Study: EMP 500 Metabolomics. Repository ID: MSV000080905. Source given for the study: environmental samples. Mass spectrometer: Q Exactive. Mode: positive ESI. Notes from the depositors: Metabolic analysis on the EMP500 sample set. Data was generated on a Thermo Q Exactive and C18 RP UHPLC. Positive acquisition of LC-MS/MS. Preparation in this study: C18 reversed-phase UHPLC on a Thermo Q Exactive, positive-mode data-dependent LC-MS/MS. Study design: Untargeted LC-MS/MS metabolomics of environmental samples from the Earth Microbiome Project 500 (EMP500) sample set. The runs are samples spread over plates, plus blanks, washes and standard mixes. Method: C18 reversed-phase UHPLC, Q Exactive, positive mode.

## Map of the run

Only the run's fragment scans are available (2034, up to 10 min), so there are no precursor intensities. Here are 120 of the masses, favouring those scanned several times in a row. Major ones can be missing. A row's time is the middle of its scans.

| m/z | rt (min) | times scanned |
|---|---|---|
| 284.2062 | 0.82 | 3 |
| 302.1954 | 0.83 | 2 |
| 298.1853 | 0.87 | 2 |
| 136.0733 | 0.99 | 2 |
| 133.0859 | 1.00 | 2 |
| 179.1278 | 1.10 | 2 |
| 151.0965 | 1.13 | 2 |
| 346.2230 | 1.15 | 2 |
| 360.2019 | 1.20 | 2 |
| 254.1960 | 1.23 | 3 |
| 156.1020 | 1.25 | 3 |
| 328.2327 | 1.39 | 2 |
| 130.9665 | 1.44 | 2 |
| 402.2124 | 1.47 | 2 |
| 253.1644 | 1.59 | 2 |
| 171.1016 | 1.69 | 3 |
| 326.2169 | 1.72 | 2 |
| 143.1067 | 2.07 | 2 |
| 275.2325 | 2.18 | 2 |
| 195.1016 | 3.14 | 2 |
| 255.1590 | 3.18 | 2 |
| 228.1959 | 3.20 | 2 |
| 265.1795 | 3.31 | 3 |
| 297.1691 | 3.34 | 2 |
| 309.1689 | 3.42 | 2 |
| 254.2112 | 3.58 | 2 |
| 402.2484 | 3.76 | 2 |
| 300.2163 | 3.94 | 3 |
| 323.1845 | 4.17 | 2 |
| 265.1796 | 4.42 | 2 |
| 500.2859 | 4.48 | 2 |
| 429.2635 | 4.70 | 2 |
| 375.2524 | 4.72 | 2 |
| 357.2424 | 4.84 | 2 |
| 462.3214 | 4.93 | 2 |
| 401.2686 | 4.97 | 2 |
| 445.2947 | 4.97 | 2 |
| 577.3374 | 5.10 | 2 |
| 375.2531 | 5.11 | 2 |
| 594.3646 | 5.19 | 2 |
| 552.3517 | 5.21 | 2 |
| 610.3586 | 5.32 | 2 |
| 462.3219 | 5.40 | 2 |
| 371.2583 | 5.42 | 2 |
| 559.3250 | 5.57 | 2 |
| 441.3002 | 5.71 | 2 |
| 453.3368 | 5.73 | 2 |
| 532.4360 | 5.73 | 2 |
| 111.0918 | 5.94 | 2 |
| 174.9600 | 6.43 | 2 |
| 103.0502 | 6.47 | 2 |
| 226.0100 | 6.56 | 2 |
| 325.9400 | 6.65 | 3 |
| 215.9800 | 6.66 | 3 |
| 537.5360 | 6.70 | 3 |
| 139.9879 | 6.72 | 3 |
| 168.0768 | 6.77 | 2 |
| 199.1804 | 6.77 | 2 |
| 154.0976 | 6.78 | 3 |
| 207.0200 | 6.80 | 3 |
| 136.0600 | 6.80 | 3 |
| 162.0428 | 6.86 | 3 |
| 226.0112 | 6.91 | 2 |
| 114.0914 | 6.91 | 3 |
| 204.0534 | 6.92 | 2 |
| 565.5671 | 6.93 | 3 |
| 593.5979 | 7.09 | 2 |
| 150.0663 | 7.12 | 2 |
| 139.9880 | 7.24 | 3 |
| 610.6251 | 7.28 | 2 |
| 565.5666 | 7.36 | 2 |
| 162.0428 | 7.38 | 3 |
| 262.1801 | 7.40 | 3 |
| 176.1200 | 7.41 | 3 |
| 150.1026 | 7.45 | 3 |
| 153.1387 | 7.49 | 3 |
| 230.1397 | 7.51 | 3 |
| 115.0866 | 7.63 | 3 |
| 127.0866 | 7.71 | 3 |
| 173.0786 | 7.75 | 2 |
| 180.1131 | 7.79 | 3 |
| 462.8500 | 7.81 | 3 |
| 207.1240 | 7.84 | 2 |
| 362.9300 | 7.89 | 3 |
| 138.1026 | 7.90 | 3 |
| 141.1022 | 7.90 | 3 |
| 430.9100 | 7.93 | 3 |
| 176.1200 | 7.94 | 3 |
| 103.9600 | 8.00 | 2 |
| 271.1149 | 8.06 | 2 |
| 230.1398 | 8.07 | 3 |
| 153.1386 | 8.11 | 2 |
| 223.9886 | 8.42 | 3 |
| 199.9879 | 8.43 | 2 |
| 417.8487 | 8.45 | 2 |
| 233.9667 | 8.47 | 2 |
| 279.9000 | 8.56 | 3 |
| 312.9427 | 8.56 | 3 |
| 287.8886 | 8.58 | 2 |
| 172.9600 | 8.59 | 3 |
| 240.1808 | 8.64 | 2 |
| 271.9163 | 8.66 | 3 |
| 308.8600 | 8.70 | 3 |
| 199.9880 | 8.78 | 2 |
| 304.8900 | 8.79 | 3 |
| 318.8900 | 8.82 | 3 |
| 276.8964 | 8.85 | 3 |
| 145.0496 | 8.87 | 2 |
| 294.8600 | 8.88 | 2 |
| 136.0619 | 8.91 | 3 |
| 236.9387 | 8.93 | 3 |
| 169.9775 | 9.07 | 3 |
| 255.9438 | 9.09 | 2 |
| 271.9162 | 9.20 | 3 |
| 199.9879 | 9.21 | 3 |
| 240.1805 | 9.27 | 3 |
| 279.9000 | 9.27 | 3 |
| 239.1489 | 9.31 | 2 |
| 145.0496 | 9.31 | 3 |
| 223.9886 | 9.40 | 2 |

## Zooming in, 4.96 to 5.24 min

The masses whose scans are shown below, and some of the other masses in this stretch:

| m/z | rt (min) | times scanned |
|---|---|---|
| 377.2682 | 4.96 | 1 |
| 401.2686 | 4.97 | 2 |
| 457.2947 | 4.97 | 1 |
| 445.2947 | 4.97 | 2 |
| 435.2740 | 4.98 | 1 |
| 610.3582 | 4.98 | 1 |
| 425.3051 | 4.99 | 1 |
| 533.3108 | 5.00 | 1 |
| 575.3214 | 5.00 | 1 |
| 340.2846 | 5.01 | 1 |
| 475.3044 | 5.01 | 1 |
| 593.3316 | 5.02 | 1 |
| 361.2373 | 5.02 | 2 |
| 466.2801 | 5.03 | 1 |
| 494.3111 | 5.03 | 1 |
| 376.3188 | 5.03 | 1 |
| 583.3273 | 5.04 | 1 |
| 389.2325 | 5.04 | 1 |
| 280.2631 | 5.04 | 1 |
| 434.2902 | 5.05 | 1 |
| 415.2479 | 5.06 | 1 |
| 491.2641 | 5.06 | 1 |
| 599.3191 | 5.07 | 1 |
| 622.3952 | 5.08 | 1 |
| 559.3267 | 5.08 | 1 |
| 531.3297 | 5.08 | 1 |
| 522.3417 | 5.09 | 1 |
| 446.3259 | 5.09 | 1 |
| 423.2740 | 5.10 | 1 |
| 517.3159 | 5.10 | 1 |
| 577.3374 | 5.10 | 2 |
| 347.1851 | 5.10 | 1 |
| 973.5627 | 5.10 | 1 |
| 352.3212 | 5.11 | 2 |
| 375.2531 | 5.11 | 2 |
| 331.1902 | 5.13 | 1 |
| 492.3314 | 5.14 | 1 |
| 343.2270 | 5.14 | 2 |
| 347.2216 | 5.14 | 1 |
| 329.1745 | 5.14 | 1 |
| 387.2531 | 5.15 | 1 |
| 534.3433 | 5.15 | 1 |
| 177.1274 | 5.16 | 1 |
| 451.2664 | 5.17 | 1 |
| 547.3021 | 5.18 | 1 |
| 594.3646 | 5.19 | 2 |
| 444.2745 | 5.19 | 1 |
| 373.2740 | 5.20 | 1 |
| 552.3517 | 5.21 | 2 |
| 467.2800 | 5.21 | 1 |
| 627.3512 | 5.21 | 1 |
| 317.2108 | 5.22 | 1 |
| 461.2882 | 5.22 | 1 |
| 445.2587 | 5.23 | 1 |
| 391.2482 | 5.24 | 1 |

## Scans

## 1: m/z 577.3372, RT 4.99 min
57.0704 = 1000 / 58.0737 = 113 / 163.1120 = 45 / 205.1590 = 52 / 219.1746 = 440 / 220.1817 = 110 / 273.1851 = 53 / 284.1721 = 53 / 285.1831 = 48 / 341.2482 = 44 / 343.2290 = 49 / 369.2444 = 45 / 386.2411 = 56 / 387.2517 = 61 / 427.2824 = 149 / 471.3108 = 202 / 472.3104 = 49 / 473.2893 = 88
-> Tentative composition C32H49O9+. (p = 0.55).
Assigned peaks:
  57.0704: C4H9+
  163.1120: C11H15O+
  205.1590: C14H21O+
  219.1746: C15H23O+
  220.1817: C15H24O+•
  273.1851: C18H25O2+
  341.2482: C23H33O2+
  343.2290: C22H31O3+
  369.2444: C24H33O3+
  387.2517: C24H35O4+
  427.2824: C27H39O4+
  471.3108: C29H43O5+
  473.2893: C28H41O6+

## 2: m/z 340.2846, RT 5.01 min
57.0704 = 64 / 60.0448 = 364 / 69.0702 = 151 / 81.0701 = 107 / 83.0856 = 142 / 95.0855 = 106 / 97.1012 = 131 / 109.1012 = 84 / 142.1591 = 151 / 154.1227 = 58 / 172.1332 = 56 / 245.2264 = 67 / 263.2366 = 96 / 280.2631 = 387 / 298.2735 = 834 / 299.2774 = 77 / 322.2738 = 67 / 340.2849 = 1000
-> C20H38NO3+; most likely C20H37NO3 as [M+H]+. No structure assigned. (p = 0.80). Class: Fatty Acyls.
Assigned peaks:
  57.0704: C4H9+
  60.0448: C2H6NO+
  69.0702: C5H9+
  81.0701: C6H9+
  83.0856: C6H11+
  95.0855: C7H11+
  97.1012: C7H13+
  109.1012: C8H13+
  142.1591: C9H20N+
  154.1227: C9H16NO+
  172.1332: C9H18NO2+
  245.2264: C18H29+
  263.2366: C18H31O+ loss of C2H7NO2
  280.2631: C18H34NO+ loss of C2H4O2
  298.2735: C18H36NO2+ loss of C2H2O
  322.2738: C20H36NO2+ loss of H2O
  340.2849: C20H38NO3+ precursor

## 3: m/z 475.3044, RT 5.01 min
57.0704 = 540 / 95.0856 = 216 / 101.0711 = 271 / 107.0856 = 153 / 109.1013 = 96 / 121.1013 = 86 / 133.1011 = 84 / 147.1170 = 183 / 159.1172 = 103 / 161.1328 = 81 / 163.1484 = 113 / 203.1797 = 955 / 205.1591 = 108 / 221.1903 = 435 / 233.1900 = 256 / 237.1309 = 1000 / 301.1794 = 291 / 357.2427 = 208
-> C28H43O6+; most likely C28H42O6 as [M+H]+. No structure assigned. A better scan would help confirm this. (p = 0.72).
Assigned peaks:
  57.0704: C4H9+
  95.0856: C7H11+
  107.0856: C8H11+
  109.1013: C8H13+
  121.1013: C9H13+
  133.1011: C10H13+
  147.1170: C11H15+
  159.1172: C12H15+
  161.1328: C12H17+
  163.1484: C12H19+
  203.1797: C15H23+
  205.1591: C14H21O+
  221.1903: C15H25O+
  233.1900: C16H25O+
  301.1794: C19H25O3+
  357.2427: C23H33O3+

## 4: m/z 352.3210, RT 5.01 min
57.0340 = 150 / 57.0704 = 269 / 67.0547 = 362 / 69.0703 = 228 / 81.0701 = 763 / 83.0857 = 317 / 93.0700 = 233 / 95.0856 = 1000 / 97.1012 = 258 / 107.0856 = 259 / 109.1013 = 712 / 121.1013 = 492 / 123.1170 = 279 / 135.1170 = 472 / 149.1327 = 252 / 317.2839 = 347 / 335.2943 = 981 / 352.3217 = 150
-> Tentatively the lipid FA 22:3 (C22H38O2, [M+NH4]+). (p = 0.53).
Assigned peaks:
  57.0340: C3H5O+
  57.0704: C4H9+
  67.0547: C5H7+
  69.0703: C5H9+
  81.0701: C6H9+
  83.0857: C6H11+
  93.0700: C7H9+
  95.0856: C7H11+
  97.1012: C7H13+
  107.0856: C8H11+
  109.1013: C8H13+
  121.1013: C9H13+
  123.1170: C9H15+
  135.1170: C10H15+
  149.1327: C11H17+
  317.2839: C22H37O+ loss of H2O + NH3
  335.2943: C22H39O2+ loss of NH3
  352.3217: C22H42NO2+ precursor

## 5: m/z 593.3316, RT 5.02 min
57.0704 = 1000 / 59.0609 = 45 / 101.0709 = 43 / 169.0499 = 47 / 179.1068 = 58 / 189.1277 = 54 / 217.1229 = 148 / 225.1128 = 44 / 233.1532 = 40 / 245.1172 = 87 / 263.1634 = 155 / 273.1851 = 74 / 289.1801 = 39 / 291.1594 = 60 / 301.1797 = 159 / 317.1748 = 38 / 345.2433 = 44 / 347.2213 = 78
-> Composition C32H49O10+; not identified further. (p = 0.93).
Assigned peaks:
  57.0704: C4H9+
  169.0499: C8H9O4+
  179.1068: C11H15O2+
  189.1277: C13H17O+
  217.1229: C14H17O2+
  225.1128: C12H17O4+
  233.1532: C15H21O2+
  245.1172: C15H17O3+
  263.1634: C16H23O3+
  273.1851: C18H25O2+
  291.1594: C17H23O4+
  301.1797: C19H25O3+
  345.2433: C22H33O3+
  347.2213: C21H31O4+

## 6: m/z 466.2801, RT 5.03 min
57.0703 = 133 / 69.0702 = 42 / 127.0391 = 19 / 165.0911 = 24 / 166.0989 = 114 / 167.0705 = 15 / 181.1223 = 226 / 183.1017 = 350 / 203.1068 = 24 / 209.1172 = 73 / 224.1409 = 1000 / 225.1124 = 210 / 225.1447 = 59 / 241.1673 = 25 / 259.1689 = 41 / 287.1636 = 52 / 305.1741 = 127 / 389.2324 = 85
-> C25H40NO7+; most likely C25H36O7 as [M+NH4]+. No structure assigned. (p = 0.78).
Assigned peaks:
  57.0703: C4H9+
  69.0702: C5H9+
  166.0989: C10H14O2+•
  181.1223: C11H17O2+
  183.1017: C10H15O3+
  209.1172: C12H17O3+
  224.1409: C13H20O3+•
  225.1124: C12H17O4+
  259.1689: C17H23O2+
  287.1636: C18H23O3+
  305.1741: C18H25O4+
  389.2324: C23H33O5+ loss of C2H7NO2

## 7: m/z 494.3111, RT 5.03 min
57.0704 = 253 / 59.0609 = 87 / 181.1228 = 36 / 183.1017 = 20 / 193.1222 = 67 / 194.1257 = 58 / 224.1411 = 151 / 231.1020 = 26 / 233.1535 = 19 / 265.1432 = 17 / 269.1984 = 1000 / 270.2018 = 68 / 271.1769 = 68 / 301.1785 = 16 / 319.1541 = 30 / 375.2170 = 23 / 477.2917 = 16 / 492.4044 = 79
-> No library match. Formula: undetermined. Low-mass fragments fit 59.0609 C2H7N2+, 57.0704 C4H9+.

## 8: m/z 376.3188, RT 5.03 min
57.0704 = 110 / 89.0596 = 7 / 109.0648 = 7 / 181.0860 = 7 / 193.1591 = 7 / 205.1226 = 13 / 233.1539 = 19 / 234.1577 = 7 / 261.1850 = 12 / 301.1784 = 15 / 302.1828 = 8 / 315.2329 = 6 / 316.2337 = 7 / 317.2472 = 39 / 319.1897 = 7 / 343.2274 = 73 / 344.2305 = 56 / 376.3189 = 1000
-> Tentative composition C24H42NO2+. A better scan would help confirm this. (p = 0.67).
Assigned peaks:
  57.0704: C4H9+
  109.0648: C7H9O+
  193.1591: C13H21O+
  205.1226: C13H17O2+
  233.1539: C15H21O2+
  261.1850: C17H25O2+
  317.2472: C21H33O2+ loss of C3H9N
  376.3189: C24H42NO2+ precursor

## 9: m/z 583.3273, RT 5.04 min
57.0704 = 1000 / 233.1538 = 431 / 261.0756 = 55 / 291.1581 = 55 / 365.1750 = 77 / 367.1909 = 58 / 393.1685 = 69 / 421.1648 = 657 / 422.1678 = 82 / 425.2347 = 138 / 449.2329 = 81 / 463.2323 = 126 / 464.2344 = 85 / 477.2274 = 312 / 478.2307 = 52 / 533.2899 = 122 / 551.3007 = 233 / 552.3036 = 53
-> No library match. Formula: undetermined. Precursor loses CH4O to 551.3007. Low-mass fragments fit 57.0704 C4H9+.

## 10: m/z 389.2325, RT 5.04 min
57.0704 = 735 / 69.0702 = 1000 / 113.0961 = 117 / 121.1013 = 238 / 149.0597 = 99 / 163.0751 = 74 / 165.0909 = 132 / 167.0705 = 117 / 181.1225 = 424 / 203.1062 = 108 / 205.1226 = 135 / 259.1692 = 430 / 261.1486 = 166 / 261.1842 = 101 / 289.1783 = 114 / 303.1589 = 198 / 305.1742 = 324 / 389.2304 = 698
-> C23H33O5+; most likely C23H32O5 as [M+H]+. No structure assigned. (p = 0.87).
Assigned peaks:
  57.0704: C4H9+
  69.0702: C5H9+
  113.0961: C7H13O+
  121.1013: C9H13+
  149.0597: C9H9O2+
  163.0751: C10H11O2+
  165.0909: C10H13O2+
  167.0705: C9H11O3+
  181.1225: C11H17O2+
  203.1062: C13H15O2+
  205.1226: C13H17O2+
  259.1692: C17H23O2+
  261.1486: C16H21O3+
  261.1842: C17H25O2+
  289.1783: C18H25O3+
  303.1589: C18H23O4+ loss of C5H10O
  305.1742: C18H25O4+ loss of C5H8O
  389.2304: C23H33O5+ precursor

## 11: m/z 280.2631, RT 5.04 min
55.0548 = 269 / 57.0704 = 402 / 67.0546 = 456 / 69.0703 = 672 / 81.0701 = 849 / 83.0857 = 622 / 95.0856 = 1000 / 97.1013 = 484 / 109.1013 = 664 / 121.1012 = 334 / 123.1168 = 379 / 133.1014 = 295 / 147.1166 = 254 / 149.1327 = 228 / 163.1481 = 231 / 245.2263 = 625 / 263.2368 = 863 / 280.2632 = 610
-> Tentatively the lipid FA 18:2 amide (C18H33NO, [M+H]+). (p = 0.66).
Assigned peaks:
  55.0548: C4H7+
  57.0704: C4H9+
  67.0546: C5H7+
  69.0703: C5H9+
  81.0701: C6H9+
  83.0857: C6H11+
  95.0856: C7H11+
  97.1013: C7H13+
  109.1013: C8H13+
  121.1012: C9H13+
  123.1168: C9H15+
  133.1014: C10H13+
  147.1166: C11H15+
  149.1327: C11H17+
  163.1481: C12H19+
  245.2263: C18H29+ loss of H2O + NH3
  263.2368: C18H31O+ loss of NH3
  280.2632: C18H34NO+ precursor

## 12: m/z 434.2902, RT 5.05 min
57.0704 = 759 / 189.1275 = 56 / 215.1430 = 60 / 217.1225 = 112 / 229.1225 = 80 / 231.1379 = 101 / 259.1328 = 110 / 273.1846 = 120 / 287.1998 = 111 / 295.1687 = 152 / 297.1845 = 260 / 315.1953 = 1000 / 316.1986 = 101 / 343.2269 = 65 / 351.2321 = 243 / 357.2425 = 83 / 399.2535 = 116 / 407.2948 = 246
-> C25H40NO5+; most likely C25H36O5 as [M+NH4]+. No structure assigned. (p = 0.97).
Assigned peaks:
  57.0704: C4H9+
  189.1275: C13H17O+
  215.1430: C15H19O+
  217.1225: C14H17O2+
  229.1225: C15H17O2+
  231.1379: C15H19O2+
  259.1328: C16H19O3+
  273.1846: C18H25O2+
  287.1998: C19H27O2+
  315.1953: C20H27O3+
  343.2269: C22H31O3+ loss of C3H9NO2
  351.2321: C24H31O2+
  357.2425: C23H33O3+ loss of C2H7NO2
  399.2535: C25H35O4+ loss of H2O + NH3

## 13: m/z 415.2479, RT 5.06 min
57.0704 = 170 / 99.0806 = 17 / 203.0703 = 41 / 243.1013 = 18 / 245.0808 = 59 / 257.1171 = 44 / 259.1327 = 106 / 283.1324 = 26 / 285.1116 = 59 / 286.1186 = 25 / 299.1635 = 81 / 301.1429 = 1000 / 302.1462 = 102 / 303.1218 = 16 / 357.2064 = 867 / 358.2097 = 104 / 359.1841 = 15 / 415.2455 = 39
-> Tentative composition C25H35O5+. (p = 0.52).
Assigned peaks:
  57.0704: C4H9+
  203.0703: C12H11O3+
  245.0808: C14H13O4+
  257.1171: C16H17O3+
  259.1327: C16H19O3+
  285.1116: C17H17O4+
  299.1635: C19H23O3+
  301.1429: C18H21O4+
  357.2064: C22H29O4+ loss of C3H6O
  415.2455: C25H35O5+ precursor

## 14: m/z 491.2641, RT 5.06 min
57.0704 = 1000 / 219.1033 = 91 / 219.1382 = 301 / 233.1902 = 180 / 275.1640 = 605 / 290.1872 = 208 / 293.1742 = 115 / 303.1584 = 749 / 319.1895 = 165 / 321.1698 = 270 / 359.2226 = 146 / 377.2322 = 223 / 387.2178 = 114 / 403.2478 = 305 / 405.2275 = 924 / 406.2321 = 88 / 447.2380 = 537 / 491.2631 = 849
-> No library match. Tentative formulas, best first: C27H39O8+ 0.61. If C27H39O8+: fragment formulas: 447.2380 C25H35O7+, 405.2275 C23H33O6+, 403.2478 C24H35O5+, 387.2178 C23H31O5+, 377.2322 C22H33O5+, 359.2226 C22H31O4+, 321.1698 C18H25O5+, 319.1895 C19H27O4+, 303.1584 C18H23O4+, 293.1742 C17H25O4+, 275.1640 C17H23O3+, 233.1902 C16H25O+, 219.1382 C14H19O2+, 57.0704 C4H9+. Precursor loses C5H8O4 to 359.2226.

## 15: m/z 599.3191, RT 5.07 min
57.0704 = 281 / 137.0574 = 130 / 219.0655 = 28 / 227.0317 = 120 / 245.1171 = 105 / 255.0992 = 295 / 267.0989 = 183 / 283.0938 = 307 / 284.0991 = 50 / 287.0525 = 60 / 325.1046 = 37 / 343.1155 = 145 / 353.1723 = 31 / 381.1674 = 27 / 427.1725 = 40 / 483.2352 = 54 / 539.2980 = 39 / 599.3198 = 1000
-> C32H48NaO9+; most likely C32H48O9 as [M+Na]+. No structure assigned. (p = 0.96).
Assigned peaks:
  57.0704: C4H9+
  137.0574: C6H10NaO2+
  219.0655: C12H11O4+
  227.0317: C11H8NaO4+
  245.1171: C15H17O3+
  255.0992: C14H16NaO3+
  267.0989: C15H16NaO3+
  283.0938: C15H16NaO4+
  287.0525: C13H12NaO6+
  325.1046: C17H18NaO5+
  343.1155: C17H20NaO6+
  353.1723: C20H26NaO4+
  381.1674: C21H26NaO5+
  427.1725: C22H28NaO7+
  483.2352: C26H36NaO7+
  539.2980: C30H44NaO7+ loss of C2H4O2
  599.3198: C32H48NaO9+ precursor

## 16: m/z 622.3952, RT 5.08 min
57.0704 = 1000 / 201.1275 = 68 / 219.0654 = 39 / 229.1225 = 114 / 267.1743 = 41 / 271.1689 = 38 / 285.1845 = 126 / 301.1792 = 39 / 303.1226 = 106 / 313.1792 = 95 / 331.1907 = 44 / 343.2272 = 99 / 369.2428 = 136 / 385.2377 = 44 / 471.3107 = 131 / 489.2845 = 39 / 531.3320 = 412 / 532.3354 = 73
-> C34H56NO9+; most likely C34H52O9 as [M+NH4]+. No structure assigned. (p = 0.98).
Assigned peaks:
  57.0704: C4H9+
  201.1275: C14H17O+
  229.1225: C15H17O2+
  267.1743: C19H23O+
  285.1845: C19H25O2+
  303.1226: C17H19O5+
  313.1792: C20H25O3+
  331.1907: C20H27O4+
  343.2272: C22H31O3+
  369.2428: C24H33O3+
  385.2377: C24H33O4+
  471.3107: C29H43O5+
  531.3320: C31H47O7+ loss of C3H9NO2

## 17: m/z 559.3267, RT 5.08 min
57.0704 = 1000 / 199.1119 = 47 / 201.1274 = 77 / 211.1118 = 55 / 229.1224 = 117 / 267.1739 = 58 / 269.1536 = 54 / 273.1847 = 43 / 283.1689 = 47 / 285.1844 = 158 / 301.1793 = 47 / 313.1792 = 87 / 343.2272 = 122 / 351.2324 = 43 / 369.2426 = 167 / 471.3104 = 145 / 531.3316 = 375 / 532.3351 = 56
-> Composition C32H47O8+; not identified further. (p = 0.97). Class: Prenol lipids.
Assigned peaks:
  57.0704: C4H9+
  199.1119: C14H15O+
  201.1274: C14H17O+
  211.1118: C15H15O+
  229.1224: C15H17O2+
  267.1739: C19H23O+
  269.1536: C18H21O2+
  273.1847: C18H25O2+
  283.1689: C19H23O2+
  285.1844: C19H25O2+
  301.1793: C19H25O3+
  313.1792: C20H25O3+
  343.2272: C22H31O3+
  351.2324: C24H31O2+
  369.2426: C24H33O3+
  471.3104: C29H43O5+ loss of C3H4O3
  531.3316: C31H47O7+ loss of CO

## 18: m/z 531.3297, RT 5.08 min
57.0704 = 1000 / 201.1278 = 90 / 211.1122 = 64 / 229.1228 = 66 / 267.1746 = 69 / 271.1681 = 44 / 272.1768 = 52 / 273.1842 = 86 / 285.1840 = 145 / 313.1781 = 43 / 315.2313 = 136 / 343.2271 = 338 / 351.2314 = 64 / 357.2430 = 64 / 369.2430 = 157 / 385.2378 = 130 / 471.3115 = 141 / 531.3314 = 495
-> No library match. Tentative formulas, best first: C31H47O7+ 0.36; C29H48NaO7+ 0.16. Low-mass fragments fit 57.0704 C4H9+.

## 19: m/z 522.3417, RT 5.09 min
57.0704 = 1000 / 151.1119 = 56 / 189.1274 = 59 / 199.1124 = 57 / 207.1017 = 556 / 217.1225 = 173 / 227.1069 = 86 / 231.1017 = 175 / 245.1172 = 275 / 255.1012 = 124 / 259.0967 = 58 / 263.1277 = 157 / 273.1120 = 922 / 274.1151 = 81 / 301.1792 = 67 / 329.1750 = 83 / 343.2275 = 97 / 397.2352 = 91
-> C29H48NO7+; most likely C29H44O7 as [M+NH4]+. No structure assigned. (p = 0.77).
Assigned peaks:
  57.0704: C4H9+
  151.1119: C10H15O+
  189.1274: C13H17O+
  199.1124: C14H15O+
  207.1017: C12H15O3+
  217.1225: C14H17O2+
  227.1069: C15H15O2+
  231.1017: C14H15O3+
  245.1172: C15H17O3+
  255.1012: C16H15O3+
  259.0967: C15H15O4+
  263.1277: C15H19O4+
  273.1120: C16H17O4+
  301.1792: C19H25O3+
  343.2275: C22H31O3+

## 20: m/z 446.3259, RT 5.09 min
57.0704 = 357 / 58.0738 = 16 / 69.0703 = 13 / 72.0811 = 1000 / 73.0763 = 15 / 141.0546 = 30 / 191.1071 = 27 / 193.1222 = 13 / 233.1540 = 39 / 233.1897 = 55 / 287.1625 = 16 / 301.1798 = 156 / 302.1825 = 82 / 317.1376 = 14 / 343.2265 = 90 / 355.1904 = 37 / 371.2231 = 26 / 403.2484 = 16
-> Tentative composition C27H44NO4+. (p = 0.69).
Assigned peaks:
  57.0704: C4H9+
  72.0811: C4H10N+
  233.1897: C16H25O+
  301.1798: C19H25O3+
  343.2265: C22H31O3+

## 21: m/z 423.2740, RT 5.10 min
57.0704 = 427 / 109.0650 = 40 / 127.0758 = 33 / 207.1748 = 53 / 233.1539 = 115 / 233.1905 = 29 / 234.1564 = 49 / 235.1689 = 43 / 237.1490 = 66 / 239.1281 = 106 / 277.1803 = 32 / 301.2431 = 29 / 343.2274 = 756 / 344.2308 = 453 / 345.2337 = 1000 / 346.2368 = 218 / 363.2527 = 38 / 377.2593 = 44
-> Composition C24H39O6+; not identified further. A better scan would help confirm this.

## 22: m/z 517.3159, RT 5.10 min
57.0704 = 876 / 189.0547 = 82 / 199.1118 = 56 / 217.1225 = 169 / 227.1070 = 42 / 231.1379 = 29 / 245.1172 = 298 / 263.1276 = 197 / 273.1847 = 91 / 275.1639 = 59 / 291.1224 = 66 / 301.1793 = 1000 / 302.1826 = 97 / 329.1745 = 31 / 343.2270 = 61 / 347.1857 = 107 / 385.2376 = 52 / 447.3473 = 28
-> Tentative composition C30H45O7+. Another ion of the same compound would help confirm this. (p = 0.89).
Assigned peaks:
  57.0704: C4H9+
  189.0547: C11H9O3+
  199.1118: C14H15O+
  217.1225: C14H17O2+
  227.1070: C15H15O2+
  245.1172: C15H17O3+
  263.1276: C15H19O4+
  273.1847: C18H25O2+
  275.1639: C17H23O3+
  291.1224: C16H19O5+
  301.1793: C19H25O3+
  343.2270: C22H31O3+
  347.1857: C20H27O5+
  385.2376: C24H33O4+

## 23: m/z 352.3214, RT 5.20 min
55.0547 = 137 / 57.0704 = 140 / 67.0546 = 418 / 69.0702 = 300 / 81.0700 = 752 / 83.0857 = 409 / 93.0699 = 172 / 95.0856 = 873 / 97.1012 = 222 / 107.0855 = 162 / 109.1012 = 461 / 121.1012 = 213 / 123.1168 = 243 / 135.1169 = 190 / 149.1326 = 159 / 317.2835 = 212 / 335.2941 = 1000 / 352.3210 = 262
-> Tentatively the lipid FA 22:3 (C22H38O2, [M+NH4]+). (p = 0.53).
Assigned peaks:
  55.0547: C4H7+
  57.0704: C4H9+
  67.0546: C5H7+
  69.0702: C5H9+
  81.0700: C6H9+
  83.0857: C6H11+
  93.0699: C7H9+
  95.0856: C7H11+
  97.1012: C7H13+
  107.0855: C8H11+
  109.1012: C8H13+
  121.1012: C9H13+
  123.1168: C9H15+
  135.1169: C10H15+
  149.1326: C11H17+
  317.2835: C22H37O+ loss of H2O + NH3
  335.2941: C22H39O2+ loss of NH3
  352.3210: C22H42NO2+ precursor

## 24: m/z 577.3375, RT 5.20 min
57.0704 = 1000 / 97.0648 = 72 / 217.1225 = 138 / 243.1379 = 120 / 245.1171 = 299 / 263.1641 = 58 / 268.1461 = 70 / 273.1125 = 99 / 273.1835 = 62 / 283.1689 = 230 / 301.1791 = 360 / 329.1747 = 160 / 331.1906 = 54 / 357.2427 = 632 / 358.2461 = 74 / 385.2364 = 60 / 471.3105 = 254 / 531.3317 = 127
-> Elutes with scan 15, and the two masses fit one molecule, C32H48O9, as [M+Na]+ there and [M+H]+ here. So this ion is probably C32H49O9+.
Assigned peaks:
  57.0704: C4H9+
  97.0648: C6H9O+
  217.1225: C14H17O2+
  243.1379: C16H19O2+
  245.1171: C15H17O3+
  263.1641: C16H23O3+
  273.1125: C16H17O4+
  273.1835: C18H25O2+
  283.1689: C19H23O2+
  301.1791: C19H25O3+
  329.1747: C20H25O4+
  331.1906: C20H27O4+
  357.2427: C23H33O3+
  385.2364: C24H33O4+
  471.3105: C29H43O5+
  531.3317: C31H47O7+ loss of CH2O2
Structure candidates for C32H48O9 [M+H]+, most likely first:
  C=C1C(OC(=O)C=C(C)CC)C(OC(=O)C(C)CC)C(C2(C)CO2)C2C(C(C)OC)C(=O)C(OC(=O)C(C)CC)C12 20%
  not listed 80%

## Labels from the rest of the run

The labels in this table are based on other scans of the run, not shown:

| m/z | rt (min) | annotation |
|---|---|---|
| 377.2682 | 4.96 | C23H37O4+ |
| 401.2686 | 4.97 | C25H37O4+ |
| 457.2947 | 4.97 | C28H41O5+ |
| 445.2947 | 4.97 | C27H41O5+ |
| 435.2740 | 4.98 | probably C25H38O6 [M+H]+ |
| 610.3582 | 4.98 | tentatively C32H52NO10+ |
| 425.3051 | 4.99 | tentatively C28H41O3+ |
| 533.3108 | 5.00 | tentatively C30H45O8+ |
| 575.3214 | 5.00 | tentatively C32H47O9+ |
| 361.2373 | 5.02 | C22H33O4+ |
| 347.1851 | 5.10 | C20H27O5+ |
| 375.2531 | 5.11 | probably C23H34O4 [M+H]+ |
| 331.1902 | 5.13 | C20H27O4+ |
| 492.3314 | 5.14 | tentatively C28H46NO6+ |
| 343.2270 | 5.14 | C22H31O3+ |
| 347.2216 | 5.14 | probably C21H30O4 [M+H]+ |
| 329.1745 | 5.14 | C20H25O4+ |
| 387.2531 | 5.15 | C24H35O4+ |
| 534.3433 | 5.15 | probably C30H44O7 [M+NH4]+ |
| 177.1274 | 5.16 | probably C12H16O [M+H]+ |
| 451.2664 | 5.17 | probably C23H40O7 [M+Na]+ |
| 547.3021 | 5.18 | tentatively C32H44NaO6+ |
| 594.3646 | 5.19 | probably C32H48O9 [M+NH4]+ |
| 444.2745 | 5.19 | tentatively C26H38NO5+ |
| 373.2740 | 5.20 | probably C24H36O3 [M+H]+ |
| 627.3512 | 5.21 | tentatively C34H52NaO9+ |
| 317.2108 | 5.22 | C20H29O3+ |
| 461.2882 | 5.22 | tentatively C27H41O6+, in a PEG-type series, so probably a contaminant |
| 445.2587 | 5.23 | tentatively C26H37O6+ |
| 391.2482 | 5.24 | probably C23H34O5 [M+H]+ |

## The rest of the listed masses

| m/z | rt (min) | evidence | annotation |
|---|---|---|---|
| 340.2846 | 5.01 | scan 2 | probably C20H37NO3 [M+H]+ |
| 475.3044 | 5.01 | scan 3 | probably C28H42O6 [M+H]+ |
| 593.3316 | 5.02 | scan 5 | C32H49O10+ |
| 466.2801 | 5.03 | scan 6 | probably C25H36O7 [M+NH4]+ |
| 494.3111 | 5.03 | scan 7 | no label |
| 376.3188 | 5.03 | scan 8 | tentatively C24H42NO2+ |
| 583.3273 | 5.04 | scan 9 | no label |
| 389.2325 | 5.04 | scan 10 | probably C23H32O5 [M+H]+ |
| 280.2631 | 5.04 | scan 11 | tentatively FA 18:2 amide, C18H33NO [M+H]+ |
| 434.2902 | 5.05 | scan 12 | probably C25H36O5 [M+NH4]+ |
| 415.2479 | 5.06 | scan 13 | tentatively C25H35O5+ |
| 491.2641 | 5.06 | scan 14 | no label |
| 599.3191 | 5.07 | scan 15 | probably C32H48O9 [M+Na]+ |
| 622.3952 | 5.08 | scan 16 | probably C34H52O9 [M+NH4]+ |
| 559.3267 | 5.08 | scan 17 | C32H47O8+ |
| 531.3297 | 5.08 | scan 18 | no label |
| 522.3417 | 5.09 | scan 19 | probably C29H44O7 [M+NH4]+ |
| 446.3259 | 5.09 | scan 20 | tentatively C27H44NO4+ |
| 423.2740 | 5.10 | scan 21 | probably C24H39O6+ |
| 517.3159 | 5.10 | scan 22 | tentatively C30H45O7+ |
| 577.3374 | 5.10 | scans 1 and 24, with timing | probably [M+H]+ of the molecule that gives 599.3191 (C32H48O9) |
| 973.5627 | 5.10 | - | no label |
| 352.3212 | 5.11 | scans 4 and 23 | tentatively FA 22:3, C22H38O2 [M+NH4]+ |
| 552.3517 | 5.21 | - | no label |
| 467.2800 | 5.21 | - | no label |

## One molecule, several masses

- At 5.07 min, 2 masses probably come from one molecule, C32H48O9: 599.3191 [M+Na]+ and 577.3374 [M+H]+.